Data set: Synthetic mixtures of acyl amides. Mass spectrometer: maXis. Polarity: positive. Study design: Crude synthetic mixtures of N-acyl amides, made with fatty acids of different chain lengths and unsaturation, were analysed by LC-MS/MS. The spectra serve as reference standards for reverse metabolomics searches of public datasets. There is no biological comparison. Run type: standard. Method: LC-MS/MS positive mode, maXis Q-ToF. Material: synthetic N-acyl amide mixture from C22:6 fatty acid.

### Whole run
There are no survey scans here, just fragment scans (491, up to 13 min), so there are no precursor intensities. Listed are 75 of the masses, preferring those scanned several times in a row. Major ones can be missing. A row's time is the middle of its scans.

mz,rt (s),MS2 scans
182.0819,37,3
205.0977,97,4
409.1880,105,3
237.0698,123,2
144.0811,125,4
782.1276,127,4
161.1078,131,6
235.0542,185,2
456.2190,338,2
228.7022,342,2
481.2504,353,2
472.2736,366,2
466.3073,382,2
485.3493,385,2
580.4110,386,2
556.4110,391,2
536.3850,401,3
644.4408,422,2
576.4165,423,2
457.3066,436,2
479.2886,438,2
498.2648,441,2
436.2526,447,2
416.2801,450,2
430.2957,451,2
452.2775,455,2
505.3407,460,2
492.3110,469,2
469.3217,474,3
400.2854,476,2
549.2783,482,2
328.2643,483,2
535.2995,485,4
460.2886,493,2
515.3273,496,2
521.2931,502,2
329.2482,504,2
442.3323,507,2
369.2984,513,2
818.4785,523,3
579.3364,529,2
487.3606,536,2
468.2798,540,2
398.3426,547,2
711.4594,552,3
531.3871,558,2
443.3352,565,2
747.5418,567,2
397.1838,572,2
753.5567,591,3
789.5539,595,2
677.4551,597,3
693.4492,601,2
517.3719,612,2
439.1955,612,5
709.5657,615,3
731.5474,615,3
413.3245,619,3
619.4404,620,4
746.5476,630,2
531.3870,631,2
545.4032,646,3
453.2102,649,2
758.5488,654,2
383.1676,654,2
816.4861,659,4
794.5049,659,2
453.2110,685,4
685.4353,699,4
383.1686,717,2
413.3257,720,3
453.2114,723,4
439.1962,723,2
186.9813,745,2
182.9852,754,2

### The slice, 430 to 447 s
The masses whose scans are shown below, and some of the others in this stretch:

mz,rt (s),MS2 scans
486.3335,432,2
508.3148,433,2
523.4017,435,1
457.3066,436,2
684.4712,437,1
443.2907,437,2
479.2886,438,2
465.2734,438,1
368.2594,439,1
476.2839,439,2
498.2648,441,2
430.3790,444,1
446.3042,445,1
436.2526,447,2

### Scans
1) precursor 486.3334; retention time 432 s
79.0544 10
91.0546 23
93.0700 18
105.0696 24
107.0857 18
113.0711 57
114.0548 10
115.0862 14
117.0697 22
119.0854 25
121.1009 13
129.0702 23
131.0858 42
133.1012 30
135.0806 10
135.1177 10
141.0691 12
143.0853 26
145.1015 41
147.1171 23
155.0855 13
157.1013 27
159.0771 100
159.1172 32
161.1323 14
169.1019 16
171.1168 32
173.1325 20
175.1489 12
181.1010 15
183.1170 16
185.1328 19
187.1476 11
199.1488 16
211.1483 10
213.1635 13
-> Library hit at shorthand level: FA 22:6 amide of citrulline | C28H43N3O4 | [M+H]+.
Assigned peaks: 79.0544 C6H7+; 91.0546 C7H7+; 93.0700 C7H9+; 105.0696 C8H9+; 107.0857 C8H11+; 113.0711 C5H9N2O+; 114.0548 C5H8NO2+; 115.0862 C5H11N2O+; 117.0697 C9H9+; 119.0854 C9H11+; 121.1009 C9H13+; 129.0702 C10H9+; 131.0858 C10H11+; 133.1012 C10H13+; 135.0806 C9H11O+; 135.1177 C10H15+; 141.0691 C11H9+; 143.0853 C11H11+; 145.1015 C11H13+; 147.1171 C11H15+; 155.0855 C12H11+; 157.1013 C12H13+; 159.0771 C6H11N2O3+; 159.1172 C12H15+; 161.1323 C12H17+; 169.1019 C13H13+; 171.1168 C13H15+; 173.1325 C13H17+; 175.1489 C13H19+; 181.1010 C14H13+; 183.1170 C14H15+; 185.1328 C14H17+; 187.1476 C14H19+; 199.1488 C15H19+; 211.1483 C16H19+; 213.1635 C16H21+

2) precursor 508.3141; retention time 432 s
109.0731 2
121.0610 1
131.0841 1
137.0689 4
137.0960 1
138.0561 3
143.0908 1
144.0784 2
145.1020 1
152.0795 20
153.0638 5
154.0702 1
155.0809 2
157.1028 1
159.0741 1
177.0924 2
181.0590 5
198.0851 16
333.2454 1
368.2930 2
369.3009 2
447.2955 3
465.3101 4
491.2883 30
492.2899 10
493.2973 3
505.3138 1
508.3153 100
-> Elutes with scan 1, and together they fit one molecule, C28H43N3O4, as [M+H]+ there and [M+Na]+ here. So this ion is probably C28H43N3NaO4+.
Assigned peaks: 109.0731 C4H10N2Na+; 137.0689 C5H10N2NaO+; 138.0561 C7H8NO2+; 144.0784 C8H11NNa+; 145.1020 C11H13+; 152.0795 C5H11N3NaO+; 153.0638 C5H10N2NaO2+; 155.0809 C7H11N2O2+; 159.0741 C4H12N2NaO3+; 181.0590 C6H10N2NaO3+; 198.0851 C6H13N3NaO3+; 368.2930 C23H39NNaO+ loss of C5H4N2O3; 369.3009 C22H41O4+ loss of C6H2N3Na; 465.3101 C27H42N2NaO3+ loss of HNCO; 491.2883 C28H40N2NaO4+ loss of NH3; 508.3153 C28H43N3NaO4+ (precursor)

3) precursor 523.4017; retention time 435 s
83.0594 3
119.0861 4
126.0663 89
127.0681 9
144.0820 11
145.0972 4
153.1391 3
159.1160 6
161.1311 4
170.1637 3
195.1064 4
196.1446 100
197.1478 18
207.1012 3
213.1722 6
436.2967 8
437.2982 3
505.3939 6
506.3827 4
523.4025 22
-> Candidate ion formulas, none certain: C32H51N4O2+ 0.23. Small ions: 126.0663 C5H8N3O+.

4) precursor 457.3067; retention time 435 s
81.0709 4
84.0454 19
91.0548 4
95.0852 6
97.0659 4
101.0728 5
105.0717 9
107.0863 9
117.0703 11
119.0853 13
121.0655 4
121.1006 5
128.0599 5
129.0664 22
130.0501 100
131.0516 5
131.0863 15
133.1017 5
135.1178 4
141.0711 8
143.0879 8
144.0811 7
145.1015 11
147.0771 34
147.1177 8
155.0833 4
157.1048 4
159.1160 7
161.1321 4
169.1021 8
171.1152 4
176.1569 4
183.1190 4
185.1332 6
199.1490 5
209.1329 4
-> Likely formula C27H40N2O4 ([M+H]+, ion C27H41N2O4+). (p = 0.90). Likely class: Carboxylic acids and derivatives.
Assigned peaks: 81.0709 C6H9+; 84.0454 C4H6NO+; 95.0852 C7H11+; 107.0863 C8H11+; 117.0703 C9H9+; 119.0853 C9H11+; 121.1006 C9H13+; 129.0664 C5H9N2O2+; 130.0501 C5H8NO3+; 131.0863 C10H11+; 133.1017 C10H13+; 135.1178 C10H15+; 144.0811 C10H10N+; 145.1015 C11H13+; 147.0771 C5H11N2O3+; 147.1177 C11H15+; 169.1021 C13H13+; 185.1332 C14H17+; 199.1490 C15H19+

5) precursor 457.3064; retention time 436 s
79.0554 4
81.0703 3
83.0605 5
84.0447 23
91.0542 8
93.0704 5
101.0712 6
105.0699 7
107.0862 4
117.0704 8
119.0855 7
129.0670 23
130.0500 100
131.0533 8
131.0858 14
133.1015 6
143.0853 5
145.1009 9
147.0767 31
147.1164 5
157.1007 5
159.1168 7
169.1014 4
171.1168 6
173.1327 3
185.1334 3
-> Ion formula C27H41N2O4+; adduct and structure open. (p = 1.00). Likely class: Carboxylic acids and derivatives.
Assigned peaks: 83.0605 C4H7N2+; 84.0447 C4H6NO+; 91.0542 C7H7+; 93.0704 C7H9+; 101.0712 C4H9N2O+; 105.0699 C8H9+; 107.0862 C8H11+; 117.0704 C9H9+; 119.0855 C9H11+; 130.0500 C5H8NO3+; 131.0858 C10H11+; 133.1015 C10H13+; 143.0853 C11H11+; 145.1009 C11H13+; 147.0767 C5H11N2O3+; 147.1164 C11H15+; 157.1007 C12H13+; 159.1168 C12H15+; 171.1168 C13H15+

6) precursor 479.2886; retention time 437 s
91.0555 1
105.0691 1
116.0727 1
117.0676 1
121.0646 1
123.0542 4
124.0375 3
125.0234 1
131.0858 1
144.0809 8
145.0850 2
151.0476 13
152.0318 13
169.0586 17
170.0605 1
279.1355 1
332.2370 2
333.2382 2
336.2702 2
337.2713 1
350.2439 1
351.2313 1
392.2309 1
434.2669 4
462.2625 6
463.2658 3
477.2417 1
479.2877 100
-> Appears at about the same time as scan 4, and the two masses fit one molecule, C27H40N2O4, as [M+H]+ there and [M+Na]+ here. So this ion is probably C27H40N2NaO4+.
Assigned peaks: 105.0691 C8H9+; 121.0646 C8H9O+; 124.0375 C4H7NNaO2+; 125.0234 C6H5O3+; 131.0858 C10H11+; 144.0809 C10H10N+; 151.0476 C5H8N2NaO2+; 152.0318 C5H7NNaO3+; 169.0586 C5H10N2NaO3+; 332.2370 C24H30N+; 336.2702 C24H34N+ loss of C3H6NNaO4; 434.2669 C26H37NNaO3+ loss of CH3NO; 462.2625 C27H37NNaO4+ loss of NH3; 479.2877 C27H40N2NaO4+ (precursor)

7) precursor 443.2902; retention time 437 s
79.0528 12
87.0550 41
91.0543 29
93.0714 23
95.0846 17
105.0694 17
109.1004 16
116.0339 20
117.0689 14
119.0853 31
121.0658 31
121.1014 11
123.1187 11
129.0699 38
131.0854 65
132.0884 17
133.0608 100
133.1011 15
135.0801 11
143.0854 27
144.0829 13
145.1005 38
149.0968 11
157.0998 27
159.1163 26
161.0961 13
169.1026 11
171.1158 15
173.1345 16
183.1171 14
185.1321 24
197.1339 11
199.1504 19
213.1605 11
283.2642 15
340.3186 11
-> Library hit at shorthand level: FA 22:6 amide of asparagine | C26H38N2O4 | [M+H]+. Double-bond position and branching are not determined.
Assigned peaks: 87.0550 C3H7N2O+; 91.0543 C7H7+; 105.0694 C8H9+; 116.0339 C4H6NO3+; 119.0853 C9H11+; 121.0658 C8H9O+; 121.1014 C9H13+; 129.0699 C10H9+; 131.0854 C10H11+; 133.0608 C4H9N2O3+; 133.1011 C10H13+; 143.0854 C11H11+; 145.1005 C11H13+; 149.0968 C10H13O+; 159.1163 C12H15+; 161.0961 C11H13O+; 183.1171 C14H15+; 185.1321 C14H17+; 213.1605 C11H21N2O2+

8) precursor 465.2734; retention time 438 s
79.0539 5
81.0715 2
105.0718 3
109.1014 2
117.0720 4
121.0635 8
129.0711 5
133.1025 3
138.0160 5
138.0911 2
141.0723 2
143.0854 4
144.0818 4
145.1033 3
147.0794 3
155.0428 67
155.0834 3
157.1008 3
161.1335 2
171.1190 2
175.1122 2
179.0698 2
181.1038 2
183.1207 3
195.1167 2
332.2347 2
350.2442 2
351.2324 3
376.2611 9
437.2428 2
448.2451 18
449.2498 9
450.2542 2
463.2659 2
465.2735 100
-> Comes out with scan 7, and the two masses fit one molecule, C26H38N2O4, as [M+H]+ there and [M+Na]+ here. The ion is then C26H38N2NaO4+.
Assigned peaks: 79.0539 C6H7+; 121.0635 C6H10NaO+; 138.0160 C4H5NNaO3+; 143.0854 C11H11+; 144.0818 C10H10N+; 155.0428 C4H8N2NaO3+; 157.1008 C12H13+; 351.2324 C24H31O2+ loss of C2H7N2NaO2; 376.2611 C24H35NNaO+ loss of C2H3NO3; 448.2451 C26H35NNaO4+ loss of NH3; 465.2735 C26H38N2NaO4+ (precursor)

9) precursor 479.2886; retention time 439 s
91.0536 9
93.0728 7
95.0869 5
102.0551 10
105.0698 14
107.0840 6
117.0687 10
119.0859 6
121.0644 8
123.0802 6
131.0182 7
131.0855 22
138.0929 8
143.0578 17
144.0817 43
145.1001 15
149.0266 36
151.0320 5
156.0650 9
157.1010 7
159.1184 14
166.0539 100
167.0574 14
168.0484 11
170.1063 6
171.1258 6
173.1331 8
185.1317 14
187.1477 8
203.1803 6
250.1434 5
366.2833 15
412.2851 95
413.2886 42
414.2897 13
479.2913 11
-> Comes out with scan 4, and the two masses fit one molecule, C27H40N2O4, as [M+H]+ there and [M+Na]+ here. So this ion is probably C27H40N2NaO4+.

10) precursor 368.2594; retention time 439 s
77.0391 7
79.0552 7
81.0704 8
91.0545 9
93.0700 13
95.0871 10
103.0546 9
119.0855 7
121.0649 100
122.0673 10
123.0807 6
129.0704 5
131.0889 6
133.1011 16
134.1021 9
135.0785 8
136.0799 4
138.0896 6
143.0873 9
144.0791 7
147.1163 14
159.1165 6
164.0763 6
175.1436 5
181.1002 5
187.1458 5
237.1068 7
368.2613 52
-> Candidate ion formulas, none certain: C24H34NO2+ 0.65. The first would be C24H33NO2 as [M+H]+. If C24H34NO2+: peaks explained: 159.1165 C12H15+, 147.1163 C11H15+, 133.1011 C10H13+, 129.0704 C10H9+, 123.0807 C8H11O+, 121.0649 C8H9O+, 119.0855 C9H11+, 103.0546 C8H7+, 93.0700 C7H9+, 91.0545 C7H7+, 81.0704 C6H9+, 79.0552 C6H7+, 77.0391 C6H5+.

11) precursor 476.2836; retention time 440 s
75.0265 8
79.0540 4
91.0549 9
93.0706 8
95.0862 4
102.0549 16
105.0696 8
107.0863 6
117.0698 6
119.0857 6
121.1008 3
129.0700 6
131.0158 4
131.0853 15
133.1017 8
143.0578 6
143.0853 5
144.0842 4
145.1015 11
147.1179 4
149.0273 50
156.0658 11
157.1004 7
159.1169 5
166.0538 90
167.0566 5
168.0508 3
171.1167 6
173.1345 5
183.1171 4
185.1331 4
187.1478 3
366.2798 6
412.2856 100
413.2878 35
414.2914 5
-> Likely formula C27H41NO4S ([M+H]+, ion C27H42NO4S+). (p = 0.88). Likely class: Carboxylic acids and derivatives.
Assigned peaks: 75.0265 C3H7S+; 91.0549 C7H7+; 93.0706 C7H9+; 95.0862 C7H11+; 102.0549 C4H8NO2+; 105.0696 C8H9+; 107.0863 C8H11+; 117.0698 C9H9+; 119.0857 C9H11+; 129.0700 C10H9+; 131.0158 C5H7O2S+; 131.0853 C10H11+; 133.1017 C10H13+; 143.0853 C11H11+; 144.0842 C7H14NS+; 145.1015 C11H13+; 147.1179 C11H15+; 149.0273 C5H9O3S+; 156.0658 C7H10NO3+; 157.1004 C12H13+; 159.1169 C12H15+; 166.0538 C5H12NO3S+; 171.1167 C13H15+; 183.1171 C14H15+; 366.2798 C25H36NO+ loss of C2H6O3S; 412.2856 C26H38NO3+ loss of CH4OS

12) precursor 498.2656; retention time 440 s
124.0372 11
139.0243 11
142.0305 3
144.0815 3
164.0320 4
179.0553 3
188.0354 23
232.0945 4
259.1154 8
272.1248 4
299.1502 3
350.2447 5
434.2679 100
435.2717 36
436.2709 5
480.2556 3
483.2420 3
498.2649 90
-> Elutes with scan 11, and the two masses fit one molecule, C27H41NO4S, as [M+H]+ there and [M+Na]+ here. That would make the ion C27H41NNaO4S+.
Assigned peaks: 124.0372 C4H7NNaO2+; 232.0945 C11H15NNaO3+; 259.1154 C16H19OS+; 350.2447 C22H33NNaO+ loss of C5H8O3S; 434.2679 C26H37NNaO3+ loss of CH4OS; 498.2649 C27H41NNaO4S+ (precursor)

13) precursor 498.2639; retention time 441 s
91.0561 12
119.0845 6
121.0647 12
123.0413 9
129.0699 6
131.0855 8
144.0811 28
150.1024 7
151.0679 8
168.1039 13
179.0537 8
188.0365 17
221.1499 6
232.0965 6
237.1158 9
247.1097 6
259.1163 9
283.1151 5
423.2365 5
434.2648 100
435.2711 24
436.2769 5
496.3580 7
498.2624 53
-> Appears at about the same time as scan 11, and the two masses fit one molecule, C27H41NO4S, as [M+H]+ there and [M+Na]+ here. Going by this scan only: Small ions: 150.1024 C8H12N3+, 144.0811 C10H10N+, 131.0855 C10H11+, 129.0699 C10H9+.

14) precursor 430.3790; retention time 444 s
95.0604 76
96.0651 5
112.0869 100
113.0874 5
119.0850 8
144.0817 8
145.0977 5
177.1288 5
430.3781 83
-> Likely formula C27H47N3O ([M+H]+, ion C27H48N3O+). (p = 1.00). Likely class: Fatty Acyls.
Structure candidates for C27H47N3O [M+H]+, most likely first: CCCCCCC=CCC=CCCCCCCCCCCC(=O)NCCc1ncc[nH]1 (in silico), p=0.11; not listed, p=0.89
Assigned peaks: 95.0604 C5H7N2+; 112.0869 C5H10N3+; 119.0850 C9H11+; 144.0817 C10H10N+; 430.3781 C27H48N3O+ (precursor)

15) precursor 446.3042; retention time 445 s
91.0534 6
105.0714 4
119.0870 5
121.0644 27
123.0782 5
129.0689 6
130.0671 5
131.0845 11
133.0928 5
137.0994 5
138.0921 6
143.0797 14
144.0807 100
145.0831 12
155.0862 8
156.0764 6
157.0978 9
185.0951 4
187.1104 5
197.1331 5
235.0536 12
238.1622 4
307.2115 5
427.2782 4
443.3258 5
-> Likely formula C28H41NO2 ([M+Na]+, ion C28H41NNaO2+). (p = 0.89). Likely class: Phenols. This ion alone may not settle the call.
Assigned peaks: 91.0534 C7H7+; 121.0644 C8H9O+; 123.0782 C6H12NaO+; 138.0921 C8H12NO+; 144.0807 C10H10N+; 155.0862 C12H11+; 187.1104 C11H16NaO+; 197.1331 C15H17+

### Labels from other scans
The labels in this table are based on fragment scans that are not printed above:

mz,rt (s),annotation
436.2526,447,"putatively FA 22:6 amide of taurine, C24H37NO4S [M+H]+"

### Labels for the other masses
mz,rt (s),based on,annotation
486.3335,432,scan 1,"putatively FA 22:6 amide of citrulline, C28H43N3O4 [M+H]+"
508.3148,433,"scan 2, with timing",probably [M+Na]+ of the molecule that gives 486.3335 (putatively FA 22:6 amide of citrulline)
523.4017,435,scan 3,unassigned
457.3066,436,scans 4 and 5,probably C27H40N2O4 [M+H]+
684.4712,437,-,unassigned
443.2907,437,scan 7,"putatively FA 22:6 amide of asparagine, C26H38N2O4 [M+H]+"
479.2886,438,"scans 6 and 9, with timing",probably [M+Na]+ of the molecule that gives 457.3066 (C27H40N2O4)
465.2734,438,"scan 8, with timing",probably [M+Na]+ of the molecule that gives 443.2907 (putatively FA 22:6 amide of asparagine)
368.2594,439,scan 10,unassigned
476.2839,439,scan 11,probably C27H41NO4S [M+H]+
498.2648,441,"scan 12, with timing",probably [M+Na]+ of the molecule that gives 476.2839 (C27H41NO4S)
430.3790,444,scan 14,probably C27H47N3O [M+H]+
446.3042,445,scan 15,probably C28H41NO2 [M+Na]+

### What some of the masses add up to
- At 432 s, 2 masses probably come from one molecule, putatively FA 22:6 amide of citrulline (C28H43N3O4): 486.3335 [M+H]+ and 508.3148 [M+Na]+.
- At 436 s, 2 masses probably come from one molecule, C27H40N2O4: 457.3066 [M+H]+ and 479.2886 [M+Na]+.
- At 437 s, 2 masses probably come from one molecule, putatively FA 22:6 amide of asparagine (C26H38N2O4): 443.2907 [M+H]+ and 465.2734 [M+Na]+.
- At 439 s, 2 masses probably come from one molecule, C27H41NO4S: 476.2839 [M+H]+ and 498.2648 [M+Na]+.